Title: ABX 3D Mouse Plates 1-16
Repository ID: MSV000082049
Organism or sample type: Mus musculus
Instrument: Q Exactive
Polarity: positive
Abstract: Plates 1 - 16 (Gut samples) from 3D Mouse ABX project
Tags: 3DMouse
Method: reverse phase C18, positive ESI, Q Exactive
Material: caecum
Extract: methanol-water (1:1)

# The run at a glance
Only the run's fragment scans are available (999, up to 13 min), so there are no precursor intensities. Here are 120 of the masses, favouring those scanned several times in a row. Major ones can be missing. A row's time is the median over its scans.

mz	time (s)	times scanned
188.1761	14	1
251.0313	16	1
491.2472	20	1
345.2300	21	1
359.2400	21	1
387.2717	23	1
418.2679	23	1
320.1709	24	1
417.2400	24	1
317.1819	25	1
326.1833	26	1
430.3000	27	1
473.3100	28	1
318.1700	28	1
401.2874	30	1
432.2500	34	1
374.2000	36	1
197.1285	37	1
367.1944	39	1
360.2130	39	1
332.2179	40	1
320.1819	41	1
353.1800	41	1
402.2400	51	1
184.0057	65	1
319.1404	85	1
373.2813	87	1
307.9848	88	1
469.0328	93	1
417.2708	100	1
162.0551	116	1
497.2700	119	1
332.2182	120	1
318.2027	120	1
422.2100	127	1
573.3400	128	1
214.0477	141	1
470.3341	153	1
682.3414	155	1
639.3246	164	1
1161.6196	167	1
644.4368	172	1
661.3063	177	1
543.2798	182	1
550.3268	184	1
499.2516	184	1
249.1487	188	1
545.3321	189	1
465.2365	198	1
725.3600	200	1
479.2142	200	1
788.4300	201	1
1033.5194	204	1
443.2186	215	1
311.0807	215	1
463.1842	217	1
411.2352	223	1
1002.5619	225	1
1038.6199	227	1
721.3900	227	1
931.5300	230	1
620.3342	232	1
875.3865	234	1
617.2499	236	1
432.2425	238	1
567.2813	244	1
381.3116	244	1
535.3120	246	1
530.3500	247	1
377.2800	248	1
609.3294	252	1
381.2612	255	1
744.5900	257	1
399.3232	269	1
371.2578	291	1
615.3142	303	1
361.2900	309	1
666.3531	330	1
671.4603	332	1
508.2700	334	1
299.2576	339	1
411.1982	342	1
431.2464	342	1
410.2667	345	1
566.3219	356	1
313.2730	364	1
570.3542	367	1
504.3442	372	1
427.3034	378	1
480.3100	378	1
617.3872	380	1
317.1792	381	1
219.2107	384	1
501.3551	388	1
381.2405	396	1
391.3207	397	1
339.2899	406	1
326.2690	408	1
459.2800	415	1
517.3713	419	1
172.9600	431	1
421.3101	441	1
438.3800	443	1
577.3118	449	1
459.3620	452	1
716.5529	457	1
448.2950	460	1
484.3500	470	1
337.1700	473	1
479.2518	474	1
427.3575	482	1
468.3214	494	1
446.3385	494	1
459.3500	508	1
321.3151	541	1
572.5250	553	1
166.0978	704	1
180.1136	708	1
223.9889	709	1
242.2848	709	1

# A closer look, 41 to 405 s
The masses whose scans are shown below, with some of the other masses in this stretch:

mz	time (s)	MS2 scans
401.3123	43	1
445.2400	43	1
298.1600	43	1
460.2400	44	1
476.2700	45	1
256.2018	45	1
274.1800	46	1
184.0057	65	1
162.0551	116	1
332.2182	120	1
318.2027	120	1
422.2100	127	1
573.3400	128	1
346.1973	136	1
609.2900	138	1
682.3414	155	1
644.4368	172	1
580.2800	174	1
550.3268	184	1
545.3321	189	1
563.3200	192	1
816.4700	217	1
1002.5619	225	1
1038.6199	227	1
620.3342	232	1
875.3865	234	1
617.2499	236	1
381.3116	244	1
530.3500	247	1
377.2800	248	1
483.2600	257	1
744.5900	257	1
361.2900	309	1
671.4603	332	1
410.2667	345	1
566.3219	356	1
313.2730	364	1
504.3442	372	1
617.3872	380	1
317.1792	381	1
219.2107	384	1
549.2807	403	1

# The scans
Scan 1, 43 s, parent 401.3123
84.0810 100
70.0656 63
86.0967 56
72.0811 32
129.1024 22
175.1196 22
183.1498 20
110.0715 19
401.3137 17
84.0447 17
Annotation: Best ion formula, uncertain: C20H41N4O4+. (p = 0.74).
Peak formulas, by exact mass: m/z 70.0656 C4H8N+ | m/z 72.0811 C4H10N+ | m/z 84.0447 C4H6NO+ | m/z 84.0810 C5H10N+ | m/z 86.0967 C5H12N+ | m/z 110.0715 C5H8N3+ | m/z 129.1024 C6H13N2O+ | m/z 175.1196 C6H15N4O2+ | m/z 183.1498 C10H19N2O+ | m/z 401.3137 C20H41N4O4+ (precursor)

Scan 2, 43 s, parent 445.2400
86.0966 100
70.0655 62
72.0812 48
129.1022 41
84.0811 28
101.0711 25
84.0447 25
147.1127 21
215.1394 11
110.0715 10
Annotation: Small ions: 147.1127 C6H15N2O2+, 129.1022 C6H13N2O+, 110.0715 C5H8N3+, 101.0711 C4H9N2O+, 86.0966 C5H12N+, 84.0811 C5H10N+, 84.0447 C4H6NO+, 72.0812 C4H10N+, 70.0655 C4H8N+. Often a marker: 86.0966 (leucine or isoleucine immonium), 84.0811 (lysine or pipecolate immonium), 84.0447 (glutamate or glutamine fragment); isomers are possible.

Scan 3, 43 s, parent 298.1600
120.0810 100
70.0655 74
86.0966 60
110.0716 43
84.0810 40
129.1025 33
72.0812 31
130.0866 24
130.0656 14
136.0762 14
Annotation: Small ions: 136.0762 C8H10NO+, 130.0866 C6H12NO2+, 129.1025 C6H13N2O+, 120.0810 C8H10N+, 110.0716 C5H8N3+, 86.0966 C5H12N+, 84.0810 C5H10N+, 72.0812 C4H10N+, 70.0655 C4H8N+. Often a marker: 120.0810 (phenylalanine immonium), 110.0716 (histidine immonium), 86.0966 (leucine or isoleucine immonium); isomers are possible.

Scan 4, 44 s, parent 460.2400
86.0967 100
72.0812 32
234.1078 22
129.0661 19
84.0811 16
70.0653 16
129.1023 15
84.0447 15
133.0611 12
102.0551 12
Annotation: Likely formula C19H33N5O8 ([M+H]+, ion C19H34N5O8+). (p = 0.84).
Peak formulas, by exact mass: m/z 70.0653 C4H8N+ | m/z 72.0812 C4H10N+ | m/z 84.0447 C4H6NO+ | m/z 84.0811 C5H10N+ | m/z 86.0967 C5H12N+ | m/z 102.0551 C4H8NO2+ | m/z 129.0661 C5H9N2O2+ | m/z 129.1023 C6H13N2O+ | m/z 133.0611 C4H9N2O3+

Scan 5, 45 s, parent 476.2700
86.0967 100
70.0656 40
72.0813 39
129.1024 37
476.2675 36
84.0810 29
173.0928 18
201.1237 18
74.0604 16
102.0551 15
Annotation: Best ion formula, uncertain: C20H38N5O8+. This ion alone may not settle the call. (p = 0.74).
Peak formulas, by exact mass: m/z 70.0656 C4H8N+ | m/z 72.0813 C4H10N+ | m/z 74.0604 C3H8NO+ | m/z 84.0810 C5H10N+ | m/z 86.0967 C5H12N+ | m/z 102.0551 C4H8NO2+ | m/z 129.1024 C6H13N2O+ | m/z 173.0928 C7H13N2O3+ | m/z 201.1237 C9H17N2O3+ | m/z 476.2675 C20H38N5O8+ (precursor)

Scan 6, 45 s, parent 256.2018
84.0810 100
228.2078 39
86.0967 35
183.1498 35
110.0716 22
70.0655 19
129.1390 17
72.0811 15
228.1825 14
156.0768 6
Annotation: Best ion formula, uncertain: C13H26N3O2+. (p = 0.71).
Peak formulas, by exact mass: m/z 70.0655 C4H8N+ | m/z 72.0811 C4H10N+ | m/z 84.0810 C5H10N+ | m/z 86.0967 C5H12N+ | m/z 110.0716 C5H8N3+ | m/z 129.1390 C7H17N2+ | m/z 156.0768 C6H10N3O2+ | m/z 183.1498 C10H19N2O+ | m/z 228.2078 C12H26N3O+

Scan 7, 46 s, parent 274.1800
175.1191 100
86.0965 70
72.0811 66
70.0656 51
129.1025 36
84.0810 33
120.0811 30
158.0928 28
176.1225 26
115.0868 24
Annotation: Small ions: 120.0811 C8H10N+, 86.0965 C5H12N+, 84.0810 C5H10N+, 72.0811 C4H10N+, 70.0656 C4H8N+. Often a marker: 120.0811 (phenylalanine immonium), 86.0965 (leucine or isoleucine immonium), 84.0810 (lysine or pipecolate immonium); isomers are possible.

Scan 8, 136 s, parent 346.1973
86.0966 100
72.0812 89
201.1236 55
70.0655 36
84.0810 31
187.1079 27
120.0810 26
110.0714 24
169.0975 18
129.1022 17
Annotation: [M+H]+ of C15H27N3O6; a weak lead is Leu-Asp-Val, CC(C)CC(N)C(=O)NC(CC(=O)O)C(=O)NC(C(=O)O)C(C)C or something close to it. (p = 0.51).
Peak formulas, by exact mass: m/z 70.0655 C4H8N+ | m/z 72.0812 C4H10N+ | m/z 84.0810 C5H10N+ | m/z 86.0966 C5H12N+ | m/z 110.0714 C5H8N3+ | m/z 120.0810 C8H10N+ | m/z 129.1022 C6H13N2O+ | m/z 169.0975 C8H13N2O2+ | m/z 187.1079 C8H15N2O3+ | m/z 201.1236 C9H17N2O3+

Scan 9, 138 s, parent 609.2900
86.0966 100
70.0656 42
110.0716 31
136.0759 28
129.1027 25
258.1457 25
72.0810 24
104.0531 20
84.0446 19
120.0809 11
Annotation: Small ions: 136.0759 C8H10NO+, 129.1027 C6H13N2O+, 120.0809 C8H10N+, 110.0716 C5H8N3+, 86.0966 C5H12N+, 84.0446 C4H6NO+, 72.0810 C4H10N+, 70.0656 C4H8N+. Often a marker: 136.0759 (tyrosine immonium), 110.0716 (histidine immonium), 86.0966 (leucine or isoleucine immonium); isomers are possible.

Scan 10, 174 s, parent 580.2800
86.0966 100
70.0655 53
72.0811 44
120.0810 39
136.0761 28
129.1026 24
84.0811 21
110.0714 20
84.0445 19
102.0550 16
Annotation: Tentative formulas, best first: C35H38N3O5+, score 0.15. Small ions: 136.0761 C8H10NO+, 129.1026 C6H13N2O+, 120.0810 C8H10N+, 110.0714 C5H8N3+, 102.0550 C4H8NO2+, 86.0966 C5H12N+, 84.0811 C5H10N+, 84.0445 C4H6NO+, 72.0811 C4H10N+, 70.0655 C4H8N+. Often a marker: 136.0761 (tyrosine immonium), 120.0810 (phenylalanine immonium), 110.0714 (histidine immonium); isomers are possible.

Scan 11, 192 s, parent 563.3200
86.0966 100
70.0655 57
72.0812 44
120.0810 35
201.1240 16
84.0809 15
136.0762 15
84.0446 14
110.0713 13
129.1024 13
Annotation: Tentative formulas, best first: C27H43N6O7+, score 0.11. Small ions: 136.0762 C8H10NO+, 129.1024 C6H13N2O+, 120.0810 C8H10N+, 110.0713 C5H8N3+, 86.0966 C5H12N+, 84.0809 C5H10N+, 84.0446 C4H6NO+, 72.0812 C4H10N+, 70.0655 C4H8N+. Often a marker: 120.0810 (phenylalanine immonium), 86.0966 (leucine or isoleucine immonium), 70.0655 (proline immonium); isomers are possible.

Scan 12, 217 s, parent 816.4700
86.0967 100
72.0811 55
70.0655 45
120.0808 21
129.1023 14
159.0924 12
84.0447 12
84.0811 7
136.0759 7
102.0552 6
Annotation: Small ions: 159.0924 C10H11N2+, 136.0759 C8H10NO+, 129.1023 C6H13N2O+, 120.0808 C8H10N+, 102.0552 C4H8NO2+, 86.0967 C5H12N+, 84.0811 C5H10N+, 84.0447 C4H6NO+, 72.0811 C4H10N+, 70.0655 C4H8N+. Often a marker: 120.0808 (phenylalanine immonium), 86.0967 (leucine or isoleucine immonium), 70.0655 (proline immonium); isomers are possible.

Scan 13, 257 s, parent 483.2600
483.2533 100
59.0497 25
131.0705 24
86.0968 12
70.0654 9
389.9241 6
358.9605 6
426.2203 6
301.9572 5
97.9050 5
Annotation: Small ions: 131.0705 C6H11O3+, 86.0968 C5H12N+, 70.0654 C4H8N+, 59.0497 C3H7O+. Often a marker: 86.0968 (leucine or isoleucine immonium), 70.0654 (proline immonium); isomers are possible.

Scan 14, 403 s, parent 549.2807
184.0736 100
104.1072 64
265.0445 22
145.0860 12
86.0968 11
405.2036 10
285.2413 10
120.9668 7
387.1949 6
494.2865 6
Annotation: Small ions: 145.0860 C7H13O3+, 104.1072 C5H14NO+, 86.0968 C5H12N+. Often a marker: 104.1072 (choline); isomers are possible.

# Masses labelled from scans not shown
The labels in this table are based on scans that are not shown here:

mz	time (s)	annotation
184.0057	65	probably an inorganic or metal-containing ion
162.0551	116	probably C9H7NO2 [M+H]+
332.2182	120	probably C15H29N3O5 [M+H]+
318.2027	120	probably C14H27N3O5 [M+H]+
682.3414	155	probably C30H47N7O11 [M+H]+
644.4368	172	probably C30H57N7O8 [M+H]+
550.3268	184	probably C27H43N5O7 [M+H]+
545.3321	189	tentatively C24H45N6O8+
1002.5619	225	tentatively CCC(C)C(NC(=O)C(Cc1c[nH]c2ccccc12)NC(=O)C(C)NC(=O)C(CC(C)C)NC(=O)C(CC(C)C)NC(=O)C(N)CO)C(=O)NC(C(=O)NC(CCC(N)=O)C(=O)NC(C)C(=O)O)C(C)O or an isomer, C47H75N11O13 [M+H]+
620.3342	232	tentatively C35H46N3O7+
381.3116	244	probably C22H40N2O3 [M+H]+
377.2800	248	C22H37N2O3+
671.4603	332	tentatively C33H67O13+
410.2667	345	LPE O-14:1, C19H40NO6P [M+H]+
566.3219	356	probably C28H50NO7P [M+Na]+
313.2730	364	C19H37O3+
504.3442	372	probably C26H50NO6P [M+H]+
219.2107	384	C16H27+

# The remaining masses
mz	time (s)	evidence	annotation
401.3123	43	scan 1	tentatively C20H41N4O4+
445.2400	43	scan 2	unlabelled
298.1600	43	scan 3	unlabelled
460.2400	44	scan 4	probably C19H33N5O8 [M+H]+
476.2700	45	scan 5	tentatively C20H38N5O8+
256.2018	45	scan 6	tentatively C13H26N3O2+
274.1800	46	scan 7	unlabelled
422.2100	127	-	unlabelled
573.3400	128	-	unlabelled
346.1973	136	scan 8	tentatively Leu-Asp-Val or an isomer, C15H27N3O6 [M+H]+
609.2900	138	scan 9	unlabelled
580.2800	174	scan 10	unlabelled
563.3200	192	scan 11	unlabelled
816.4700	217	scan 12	unlabelled
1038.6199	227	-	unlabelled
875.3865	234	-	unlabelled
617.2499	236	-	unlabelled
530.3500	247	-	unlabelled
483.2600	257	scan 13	unlabelled
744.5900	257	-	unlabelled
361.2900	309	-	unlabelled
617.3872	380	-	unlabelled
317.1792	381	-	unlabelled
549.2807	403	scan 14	unlabelled